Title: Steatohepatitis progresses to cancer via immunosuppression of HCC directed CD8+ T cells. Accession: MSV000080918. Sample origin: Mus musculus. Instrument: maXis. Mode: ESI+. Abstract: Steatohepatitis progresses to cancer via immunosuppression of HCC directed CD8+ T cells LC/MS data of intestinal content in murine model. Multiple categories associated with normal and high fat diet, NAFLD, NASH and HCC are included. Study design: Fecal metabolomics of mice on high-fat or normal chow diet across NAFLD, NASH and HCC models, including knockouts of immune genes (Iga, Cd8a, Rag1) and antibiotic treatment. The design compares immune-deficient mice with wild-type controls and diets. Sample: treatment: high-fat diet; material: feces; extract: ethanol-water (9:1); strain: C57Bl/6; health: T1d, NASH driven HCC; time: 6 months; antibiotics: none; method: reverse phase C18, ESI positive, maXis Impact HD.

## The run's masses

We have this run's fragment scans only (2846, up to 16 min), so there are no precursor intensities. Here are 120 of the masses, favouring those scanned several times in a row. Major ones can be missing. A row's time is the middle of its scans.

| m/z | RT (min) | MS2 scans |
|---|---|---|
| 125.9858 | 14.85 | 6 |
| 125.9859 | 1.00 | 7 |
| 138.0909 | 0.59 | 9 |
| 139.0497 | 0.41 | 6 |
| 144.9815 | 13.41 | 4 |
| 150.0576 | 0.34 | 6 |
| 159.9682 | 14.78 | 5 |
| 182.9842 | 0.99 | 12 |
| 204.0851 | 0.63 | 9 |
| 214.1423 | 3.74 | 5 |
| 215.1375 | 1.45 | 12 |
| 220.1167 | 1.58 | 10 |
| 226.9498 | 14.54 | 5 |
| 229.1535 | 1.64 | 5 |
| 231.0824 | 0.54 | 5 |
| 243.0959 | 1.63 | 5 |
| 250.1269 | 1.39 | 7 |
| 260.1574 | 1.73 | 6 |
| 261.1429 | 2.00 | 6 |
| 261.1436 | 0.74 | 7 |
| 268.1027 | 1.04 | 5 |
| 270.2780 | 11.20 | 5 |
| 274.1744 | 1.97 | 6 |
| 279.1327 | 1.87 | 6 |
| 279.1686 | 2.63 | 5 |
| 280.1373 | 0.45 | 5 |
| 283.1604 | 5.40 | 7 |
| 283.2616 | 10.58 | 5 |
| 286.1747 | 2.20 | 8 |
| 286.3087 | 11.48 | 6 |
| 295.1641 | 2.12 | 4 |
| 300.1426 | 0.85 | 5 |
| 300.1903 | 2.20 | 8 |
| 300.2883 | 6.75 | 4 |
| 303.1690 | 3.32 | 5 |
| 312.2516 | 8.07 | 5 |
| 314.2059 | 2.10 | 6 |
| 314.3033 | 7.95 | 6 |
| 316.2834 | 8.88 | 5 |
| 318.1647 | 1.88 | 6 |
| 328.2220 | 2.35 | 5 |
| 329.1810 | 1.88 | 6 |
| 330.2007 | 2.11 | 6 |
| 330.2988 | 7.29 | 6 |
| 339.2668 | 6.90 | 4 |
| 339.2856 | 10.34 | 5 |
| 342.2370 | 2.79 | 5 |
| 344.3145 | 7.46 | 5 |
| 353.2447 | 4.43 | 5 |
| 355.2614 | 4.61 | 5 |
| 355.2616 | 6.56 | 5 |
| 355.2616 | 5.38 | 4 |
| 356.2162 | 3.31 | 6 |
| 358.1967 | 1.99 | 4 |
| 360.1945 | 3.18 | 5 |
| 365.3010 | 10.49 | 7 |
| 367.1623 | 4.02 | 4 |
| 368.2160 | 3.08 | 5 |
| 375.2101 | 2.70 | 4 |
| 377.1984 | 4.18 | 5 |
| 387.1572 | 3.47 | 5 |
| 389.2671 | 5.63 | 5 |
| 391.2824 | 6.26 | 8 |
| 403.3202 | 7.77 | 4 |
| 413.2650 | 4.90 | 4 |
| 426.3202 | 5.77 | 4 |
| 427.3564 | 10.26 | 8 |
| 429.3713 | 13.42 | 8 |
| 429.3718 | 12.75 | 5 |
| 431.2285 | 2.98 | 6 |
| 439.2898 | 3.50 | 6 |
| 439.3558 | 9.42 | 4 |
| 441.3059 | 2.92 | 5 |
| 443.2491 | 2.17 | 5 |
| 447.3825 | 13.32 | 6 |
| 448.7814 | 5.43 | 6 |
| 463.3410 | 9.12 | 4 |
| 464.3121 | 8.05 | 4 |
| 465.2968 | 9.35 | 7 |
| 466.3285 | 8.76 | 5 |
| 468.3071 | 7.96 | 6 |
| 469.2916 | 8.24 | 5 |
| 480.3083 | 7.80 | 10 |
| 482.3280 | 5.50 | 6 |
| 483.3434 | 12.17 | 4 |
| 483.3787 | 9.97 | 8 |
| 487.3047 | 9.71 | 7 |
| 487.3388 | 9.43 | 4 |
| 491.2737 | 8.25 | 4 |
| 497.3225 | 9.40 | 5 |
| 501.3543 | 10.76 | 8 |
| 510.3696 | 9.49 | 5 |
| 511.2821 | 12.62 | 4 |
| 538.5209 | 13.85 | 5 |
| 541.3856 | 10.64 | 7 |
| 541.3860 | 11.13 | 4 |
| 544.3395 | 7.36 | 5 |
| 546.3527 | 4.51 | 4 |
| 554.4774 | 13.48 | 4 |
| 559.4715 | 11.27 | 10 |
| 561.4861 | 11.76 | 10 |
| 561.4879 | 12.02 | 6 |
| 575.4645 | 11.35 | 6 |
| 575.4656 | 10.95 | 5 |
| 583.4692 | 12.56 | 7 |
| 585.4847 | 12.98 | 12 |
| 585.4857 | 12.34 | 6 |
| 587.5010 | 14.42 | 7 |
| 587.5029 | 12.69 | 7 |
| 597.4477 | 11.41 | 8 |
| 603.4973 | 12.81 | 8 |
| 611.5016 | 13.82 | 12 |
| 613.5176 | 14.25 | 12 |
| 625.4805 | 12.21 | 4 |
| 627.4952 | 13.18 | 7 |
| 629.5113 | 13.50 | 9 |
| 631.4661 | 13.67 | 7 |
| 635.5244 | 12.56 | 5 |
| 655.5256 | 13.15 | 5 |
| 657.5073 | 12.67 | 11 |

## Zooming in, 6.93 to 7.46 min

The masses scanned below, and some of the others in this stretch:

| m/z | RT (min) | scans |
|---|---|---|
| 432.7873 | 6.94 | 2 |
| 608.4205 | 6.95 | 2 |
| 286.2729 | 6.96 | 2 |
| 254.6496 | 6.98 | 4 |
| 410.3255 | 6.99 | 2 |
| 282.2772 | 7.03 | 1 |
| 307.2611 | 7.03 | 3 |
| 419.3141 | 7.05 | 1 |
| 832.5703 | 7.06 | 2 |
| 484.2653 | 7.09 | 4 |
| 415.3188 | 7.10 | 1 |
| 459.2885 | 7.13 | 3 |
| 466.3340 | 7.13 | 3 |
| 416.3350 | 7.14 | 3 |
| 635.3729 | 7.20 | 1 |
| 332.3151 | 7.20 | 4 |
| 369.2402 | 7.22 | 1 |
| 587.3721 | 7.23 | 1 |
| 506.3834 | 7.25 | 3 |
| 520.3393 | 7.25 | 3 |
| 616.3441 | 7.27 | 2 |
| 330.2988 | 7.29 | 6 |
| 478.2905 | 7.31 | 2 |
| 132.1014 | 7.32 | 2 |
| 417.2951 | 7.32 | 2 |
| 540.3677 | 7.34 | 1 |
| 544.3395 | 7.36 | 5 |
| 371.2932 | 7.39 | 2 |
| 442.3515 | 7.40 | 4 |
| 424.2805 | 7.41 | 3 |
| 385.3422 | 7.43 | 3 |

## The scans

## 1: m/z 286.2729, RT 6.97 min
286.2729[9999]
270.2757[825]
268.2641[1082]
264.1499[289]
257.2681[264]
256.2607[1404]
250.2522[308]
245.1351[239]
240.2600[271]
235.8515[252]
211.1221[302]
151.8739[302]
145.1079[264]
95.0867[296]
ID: Composition C17H36NO2+; not identified further. This scan alone may not settle the call.

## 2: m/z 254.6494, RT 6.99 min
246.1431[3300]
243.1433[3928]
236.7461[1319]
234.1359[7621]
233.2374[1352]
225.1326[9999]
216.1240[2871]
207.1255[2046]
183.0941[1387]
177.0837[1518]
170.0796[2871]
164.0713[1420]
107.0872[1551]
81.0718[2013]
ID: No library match. No formula scored well.

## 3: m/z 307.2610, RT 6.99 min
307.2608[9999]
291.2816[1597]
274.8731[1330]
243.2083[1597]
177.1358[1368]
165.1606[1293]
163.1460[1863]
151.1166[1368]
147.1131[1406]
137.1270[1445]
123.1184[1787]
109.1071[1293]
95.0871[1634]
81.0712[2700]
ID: Composition C20H35O2+; not identified further. Some main peaks are unassigned, so the spectrum may be mixed.

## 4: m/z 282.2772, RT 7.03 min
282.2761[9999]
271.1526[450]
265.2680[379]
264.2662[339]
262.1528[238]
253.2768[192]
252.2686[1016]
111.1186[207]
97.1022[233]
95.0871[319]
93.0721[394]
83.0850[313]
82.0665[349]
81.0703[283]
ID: Composition C18H36NO+; not identified further.

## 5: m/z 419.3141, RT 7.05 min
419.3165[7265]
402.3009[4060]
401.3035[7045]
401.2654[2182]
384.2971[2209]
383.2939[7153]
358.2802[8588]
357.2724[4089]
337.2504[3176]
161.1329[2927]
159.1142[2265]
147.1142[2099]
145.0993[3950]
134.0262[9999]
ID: Composition C26H43O4+; not identified further. Some main peaks are unassigned, so the spectrum may be mixed.

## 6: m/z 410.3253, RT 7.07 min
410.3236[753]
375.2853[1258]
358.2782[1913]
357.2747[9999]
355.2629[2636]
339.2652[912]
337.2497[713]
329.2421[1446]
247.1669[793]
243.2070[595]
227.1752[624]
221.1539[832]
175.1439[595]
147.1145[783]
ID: Composition C24H44NO4+; not identified further. Some main peaks are unassigned, so the spectrum may be mixed.

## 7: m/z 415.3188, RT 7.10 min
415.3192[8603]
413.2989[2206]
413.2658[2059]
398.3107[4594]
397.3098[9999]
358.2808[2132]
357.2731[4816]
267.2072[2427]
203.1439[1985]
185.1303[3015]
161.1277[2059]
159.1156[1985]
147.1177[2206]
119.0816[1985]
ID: Composition C27H43O3+; not identified further. Some main peaks are unassigned, so the spectrum may be mixed.

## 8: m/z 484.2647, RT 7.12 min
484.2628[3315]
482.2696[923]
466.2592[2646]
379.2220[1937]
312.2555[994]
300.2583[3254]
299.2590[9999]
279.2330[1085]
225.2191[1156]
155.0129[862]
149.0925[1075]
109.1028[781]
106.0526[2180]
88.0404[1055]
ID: Tentatively the lipid LPS 15:0 (C21H42NO9P, [M+H]+). (p = 0.51).
Annotated peaks:
- 225.2191 = C15H29O+
- 299.2590 = C18H35O3+
- 379.2220 = C18H36O6P+
- 484.2628 = C21H43NO9P+ precursor

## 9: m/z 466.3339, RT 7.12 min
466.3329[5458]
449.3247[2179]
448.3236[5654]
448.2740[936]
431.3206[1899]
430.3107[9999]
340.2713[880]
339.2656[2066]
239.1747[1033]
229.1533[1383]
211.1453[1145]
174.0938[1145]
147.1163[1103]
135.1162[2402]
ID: Tentative composition C27H48NO3S+. (p = 0.83). Class: Steroids and steroid derivatives.
Annotated peaks:
- 135.1162 = C10H15+
- 147.1163 = C11H15+
- 174.0938 = C8H16NOS+
- 339.2656 = C24H35O+
- 430.3107 = C27H44NOS+ (2 H2O lost)
- 431.3206 = C27H45NOS+•
- 448.3236 = C27H46NO2S+ (H2O lost)
- 466.3329 = C27H48NO3S+ precursor
Structure candidates for C27H47NO3S [M+H]+, most likely first:
- CSCCNC(=O)CCC(C)C1CCC2C3CCC4CC(O)CCC4(C)C3CC(O)C12C 38%
- CSCCNC(=O)CCC(C)C1CCC2C3C(O)CC4CC(O)CCC4(C)C3CCC12C 4%
- other 58%

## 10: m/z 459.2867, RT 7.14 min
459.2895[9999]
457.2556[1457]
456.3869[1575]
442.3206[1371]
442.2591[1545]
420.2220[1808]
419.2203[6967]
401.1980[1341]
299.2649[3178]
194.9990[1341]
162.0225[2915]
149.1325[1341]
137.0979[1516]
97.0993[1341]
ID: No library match. No formula scored well. Losses from the precursor: NH3 to 442.2591. Small ions: 149.1325 C11H17+.

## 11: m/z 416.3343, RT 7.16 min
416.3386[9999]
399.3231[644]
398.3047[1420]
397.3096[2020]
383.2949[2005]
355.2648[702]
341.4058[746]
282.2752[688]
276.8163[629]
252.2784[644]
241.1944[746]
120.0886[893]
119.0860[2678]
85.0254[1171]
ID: Tentative composition C23H46NO5+. This scan alone may not settle the call.

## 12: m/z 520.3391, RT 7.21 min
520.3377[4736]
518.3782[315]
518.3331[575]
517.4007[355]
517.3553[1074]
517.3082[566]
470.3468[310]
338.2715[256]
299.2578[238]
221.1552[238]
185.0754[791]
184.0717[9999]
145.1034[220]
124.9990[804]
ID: Likely formula C26H50NO7P ([M+H]+, ion C26H51NO7P+). (p = 0.92). Class: Glycerophospholipids.
Annotated peaks:
- 124.9990 = C2H6O4P+
- 184.0717 = C5H15NO4P+
- 520.3377 = C26H51NO7P+ precursor

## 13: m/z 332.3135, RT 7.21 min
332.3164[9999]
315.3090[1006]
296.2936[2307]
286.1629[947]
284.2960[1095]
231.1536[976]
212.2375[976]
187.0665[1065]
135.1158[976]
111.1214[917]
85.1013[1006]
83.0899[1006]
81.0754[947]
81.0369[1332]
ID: Tentative composition C19H42NO3+.

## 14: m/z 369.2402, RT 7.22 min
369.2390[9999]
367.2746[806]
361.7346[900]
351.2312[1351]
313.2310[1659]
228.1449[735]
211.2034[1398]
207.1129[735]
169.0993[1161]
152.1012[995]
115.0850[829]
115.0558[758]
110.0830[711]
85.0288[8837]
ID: Tentative composition C24H33O3+. (p = 0.63).
Annotated peaks:
- 85.0288 = C4H5O2+
- 351.2312 = C24H31O2+ (H2O lost)
- 369.2390 = C24H33O3+ precursor

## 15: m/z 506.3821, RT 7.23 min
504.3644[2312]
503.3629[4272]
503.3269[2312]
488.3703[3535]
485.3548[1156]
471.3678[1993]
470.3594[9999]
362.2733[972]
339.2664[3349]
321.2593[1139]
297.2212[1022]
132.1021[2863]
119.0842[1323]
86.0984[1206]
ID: Likely formula C30H51NO5 ([M+H]+, ion C30H52NO5+). (p = 0.74). Class: Steroids and steroid derivatives.
Annotated peaks:
- 119.0842 = C9H11+
- 132.1021 = C6H14NO2+
- 470.3594 = C30H48NO3+ (2 H2O lost)
- 471.3678 = C30H49NO3+•
- 488.3703 = C30H50NO4+ (H2O lost)
Structure candidates for C30H51NO5 [M+H]+, most likely first:
- leucinodeoxycholic acid, CC(C)CC(NC(=O)CCC(C)C1CCC2C3CCC4CC(O)CCC4(C)C3CC(O)C12C)C(=O)O 10%
- CC(CCC(=O)NCCCCCC(=O)O)C1CCC2C3C(O)CC4CC(O)CCC4(C)C3CCC12C 6%
- COC(=O)C(NC(=O)CCC(C)C1CCC2C3CC(O)C4CC(O)CCC4(C)C3CCC12C)C(C)C 4%
- CC(C)CC(NC(=O)CCC(C)C1CCC2C3CC(O)C4CC(O)CCC4(C)C3CCC12C)C(=O)O (in silico) 4%
- other 76%

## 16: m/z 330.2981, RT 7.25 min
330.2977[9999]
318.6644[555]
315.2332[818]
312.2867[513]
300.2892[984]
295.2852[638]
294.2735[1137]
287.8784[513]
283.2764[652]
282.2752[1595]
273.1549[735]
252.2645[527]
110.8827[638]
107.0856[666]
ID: Composition C19H40NO3+; not identified further.

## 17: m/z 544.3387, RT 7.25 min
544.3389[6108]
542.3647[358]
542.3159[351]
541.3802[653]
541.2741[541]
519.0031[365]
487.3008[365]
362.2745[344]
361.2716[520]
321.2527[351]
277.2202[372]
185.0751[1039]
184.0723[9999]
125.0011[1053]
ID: Likely formula C28H50NO7P ([M+H]+, ion C28H51NO7P+). (p = 0.83). Class: Glycerophospholipids.
Annotated peaks:
- 184.0723 = C5H15NO4P+
- 361.2716 = C23H37O3+
- 544.3389 = C28H51NO7P+ precursor

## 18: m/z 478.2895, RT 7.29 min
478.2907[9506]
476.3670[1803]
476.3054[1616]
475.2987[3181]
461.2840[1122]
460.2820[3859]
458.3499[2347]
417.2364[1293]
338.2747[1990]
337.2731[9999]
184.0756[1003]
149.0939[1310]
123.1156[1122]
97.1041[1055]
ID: Tentative composition C23H45NO7P+. (p = 0.75). Class: Glycerophospholipids.
Annotated peaks:
- 123.1156 = C9H15+
- 184.0756 = C12H10NO+
- 337.2731 = C21H37O3+
- 417.2364 = C21H38O6P+ (C2H7NO lost)
- 460.2820 = C23H43NO6P+ (H2O lost)
- 478.2907 = C23H45NO7P+ precursor

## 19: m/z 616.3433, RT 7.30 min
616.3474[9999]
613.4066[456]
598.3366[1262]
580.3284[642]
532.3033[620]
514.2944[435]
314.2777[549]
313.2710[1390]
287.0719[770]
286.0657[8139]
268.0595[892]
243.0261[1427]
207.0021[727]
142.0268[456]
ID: Likely formula C27H54NO12P ([M+H]+, ion C27H55NO12P+).

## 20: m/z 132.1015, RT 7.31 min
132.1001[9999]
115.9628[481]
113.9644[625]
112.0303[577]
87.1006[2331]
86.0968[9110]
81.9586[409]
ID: Likely formula C6H13NO2 ([M+H]+, ion C6H14NO2+). (p = 0.99).
Annotated peaks:
- 86.0968 = C5H12N+ (CH2O2 lost)
- 132.1001 = C6H14NO2+ precursor
Structure candidates for C6H13NO2 [M+H]+, most likely first:
- Leucine, CC(C)CC(N)C(=O)O 31%
- Isoleucine, CCC(C)C(N)C(=O)O 7%
- other 62%

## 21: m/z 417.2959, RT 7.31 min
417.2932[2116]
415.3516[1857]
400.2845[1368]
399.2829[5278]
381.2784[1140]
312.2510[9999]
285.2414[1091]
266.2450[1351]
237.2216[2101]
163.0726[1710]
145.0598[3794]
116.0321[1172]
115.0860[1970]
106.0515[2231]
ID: Likely formula C21H40N2O6 ([M+H]+, ion C21H41N2O6+). (p = 0.92).
Annotated peaks:
- 106.0515 = C6H6N2+•
- 115.0860 = C5H11N2O+
- 145.0598 = C5H9N2O3+
- 237.2216 = C16H29O+
- 285.2414 = C17H33O3+
- 312.2510 = C18H34NO3+
- 399.2829 = C21H39N2O5+ (H2O lost)
- 417.2932 = C21H41N2O6+ precursor
Structure candidates for C21H40N2O6 [M+H]+, most likely first:
- CCCCCCCCCCCCCC(O)CC(=O)NCC(=O)NC(CO)C(=O)O (in silico) 20%
- CC(C)CCCCCCCCCCC(O)CC(=O)NCC(=O)NC(CO)C(=O)O (in silico) 4%
- other 76%

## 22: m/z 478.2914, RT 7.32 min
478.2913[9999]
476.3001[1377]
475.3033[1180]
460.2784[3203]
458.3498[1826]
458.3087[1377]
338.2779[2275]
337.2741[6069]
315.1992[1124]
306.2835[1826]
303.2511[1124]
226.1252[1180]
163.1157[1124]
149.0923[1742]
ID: lysophosphatidylethanolamine; LPE 18:2; C23H44NO7P; [M+H]+. Double-bond position and branching are not determined.
Annotated peaks:
- 303.2511 = C17H35O4+
- 337.2741 = C21H37O3+
- 460.2784 = C23H43NO6P+ (H2O lost)
- 478.2913 = C23H45NO7P+ precursor

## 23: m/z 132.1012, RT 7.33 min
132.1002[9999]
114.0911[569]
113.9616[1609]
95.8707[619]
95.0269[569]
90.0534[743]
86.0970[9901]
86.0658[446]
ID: [M+H]+ of C6H13NO2; a weak lead is Leucine, CC(C)CC(N)C(=O)O or something close to it. (p = 0.57). Class: Carboxylic acids and derivatives. This scan alone may not settle the call.
Annotated peaks:
- 86.0970 = C5H12N+ (CH2O2 lost)
- 114.0911 = C6H12NO+ (H2O lost)
- 132.1002 = C6H14NO2+ precursor

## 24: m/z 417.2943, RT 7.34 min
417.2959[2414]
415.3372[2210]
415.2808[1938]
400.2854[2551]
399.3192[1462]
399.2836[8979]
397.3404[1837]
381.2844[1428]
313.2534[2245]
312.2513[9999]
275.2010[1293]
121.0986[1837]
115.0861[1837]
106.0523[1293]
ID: Tentative composition C21H41N2O6+. This scan alone may not settle the call.

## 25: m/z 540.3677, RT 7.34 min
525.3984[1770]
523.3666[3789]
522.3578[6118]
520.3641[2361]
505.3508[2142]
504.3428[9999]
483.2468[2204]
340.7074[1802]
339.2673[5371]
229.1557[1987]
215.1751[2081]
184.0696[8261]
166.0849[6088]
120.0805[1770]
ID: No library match. No formula scored well. Losses from the precursor: H2O to 522.3578, HF to 520.3641. Small ions: 120.0805 C8H10N+.

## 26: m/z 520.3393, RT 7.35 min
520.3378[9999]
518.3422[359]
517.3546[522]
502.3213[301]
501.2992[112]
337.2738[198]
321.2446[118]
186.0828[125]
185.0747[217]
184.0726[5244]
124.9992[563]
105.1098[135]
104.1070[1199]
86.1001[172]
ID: LPC 18:2, C26H50NO7P, [M+H]+; lysophosphatidylcholine by its class-specific fragments.
Annotated peaks:
- 104.1070 = C5H14NO+
- 124.9992 = C2H6O4P+
- 184.0726 = C5H15NO4P+
- 520.3378 = C26H51NO7P+ precursor

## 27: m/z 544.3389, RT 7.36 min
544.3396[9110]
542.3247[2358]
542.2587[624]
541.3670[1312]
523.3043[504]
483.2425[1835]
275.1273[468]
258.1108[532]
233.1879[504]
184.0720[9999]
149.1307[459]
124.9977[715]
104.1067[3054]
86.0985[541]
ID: LPC 20:4, C28H50NO7P, [M+H]+; lysophosphatidylcholine by its class-specific fragments.
Annotated peaks:
- 104.1067 = C5H14NO+
- 184.0720 = C5H15NO4P+
- 233.1879 = C16H25O+
- 275.1273 = C16H19O4+
- 544.3396 = C28H51NO7P+ precursor

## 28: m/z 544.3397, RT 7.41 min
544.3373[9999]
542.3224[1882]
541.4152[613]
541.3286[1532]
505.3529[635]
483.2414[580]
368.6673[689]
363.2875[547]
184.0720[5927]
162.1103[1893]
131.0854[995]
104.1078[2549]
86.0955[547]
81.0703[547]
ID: lysophosphatidylcholine; LPC 20:4; C28H50NO7P; [M+H]+.
Annotated peaks:
- 81.0703 = C6H9+
- 86.0955 = C5H12N+
- 104.1078 = C5H14NO+
- 131.0854 = C10H11+
- 184.0720 = C5H15NO4P+
- 363.2875 = C23H39O3+
- 544.3373 = C28H51NO7P+ precursor

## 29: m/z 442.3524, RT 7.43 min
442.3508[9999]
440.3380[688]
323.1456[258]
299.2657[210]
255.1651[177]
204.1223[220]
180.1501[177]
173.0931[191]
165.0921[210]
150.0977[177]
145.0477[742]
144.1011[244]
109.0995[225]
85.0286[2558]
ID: Fragments are those of a acylcarnitine. Mass fits CAR 18:1;O, C25H47NO5, as [M+H]+. The places of the oxygens and of any double bond are not determined.
Annotated peaks:
- 85.0286 = C4H5O2+
- 144.1011 = C7H14NO2+
- 204.1223 = C9H18NO4+
- 442.3508 = C25H48NO5+ precursor

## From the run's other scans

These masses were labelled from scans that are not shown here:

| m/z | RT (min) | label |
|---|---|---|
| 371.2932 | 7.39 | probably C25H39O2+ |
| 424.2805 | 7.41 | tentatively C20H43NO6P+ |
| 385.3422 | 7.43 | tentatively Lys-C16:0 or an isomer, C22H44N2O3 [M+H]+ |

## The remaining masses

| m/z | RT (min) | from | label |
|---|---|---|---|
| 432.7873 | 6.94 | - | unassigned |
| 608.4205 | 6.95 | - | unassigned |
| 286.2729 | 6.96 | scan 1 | probably C17H36NO2+ |
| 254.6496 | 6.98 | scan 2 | unassigned |
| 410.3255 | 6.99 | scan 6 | probably C24H44NO4+ (the spectrum may be mixed) |
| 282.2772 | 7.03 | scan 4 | probably C18H36NO+ |
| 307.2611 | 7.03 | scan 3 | probably C20H35O2+ (the spectrum may be mixed) |
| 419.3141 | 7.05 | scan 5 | probably C26H43O4+ (the spectrum may be mixed) |
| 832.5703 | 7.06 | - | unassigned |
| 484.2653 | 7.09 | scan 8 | tentatively LPS 15:0, C21H42NO9P [M+H]+ |
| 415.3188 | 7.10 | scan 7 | probably C27H43O3+ (the spectrum may be mixed) |
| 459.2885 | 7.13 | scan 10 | unassigned |
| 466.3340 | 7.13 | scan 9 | tentatively C27H48NO3S+ |
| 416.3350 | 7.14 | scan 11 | tentatively C23H46NO5+ |
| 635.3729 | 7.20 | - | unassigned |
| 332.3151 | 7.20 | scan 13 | tentatively C19H42NO3+ |
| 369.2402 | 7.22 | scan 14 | tentatively C24H33O3+ |
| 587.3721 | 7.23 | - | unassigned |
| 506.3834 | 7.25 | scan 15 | probably C30H51NO5 [M+H]+ |
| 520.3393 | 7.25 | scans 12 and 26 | LPC 18:2, C26H50NO7P [M+H]+ |
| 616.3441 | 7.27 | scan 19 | probably C27H54NO12P [M+H]+ |
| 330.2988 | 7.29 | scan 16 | probably C19H40NO3+ |
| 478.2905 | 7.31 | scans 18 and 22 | LPE 18:2, C23H44NO7P [M+H]+ |
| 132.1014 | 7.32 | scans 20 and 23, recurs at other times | tentatively Leucine or an isomer, C6H13NO2 [M+H]+ (perhaps background, or a peak's tail) |
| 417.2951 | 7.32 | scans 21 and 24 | probably C21H40N2O6 [M+H]+ |
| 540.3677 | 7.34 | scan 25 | unassigned |
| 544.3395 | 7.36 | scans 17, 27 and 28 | LPC 20:4, C28H50NO7P [M+H]+ |
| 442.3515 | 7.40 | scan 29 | CAR 18:1;O, C25H47NO5 [M+H]+ |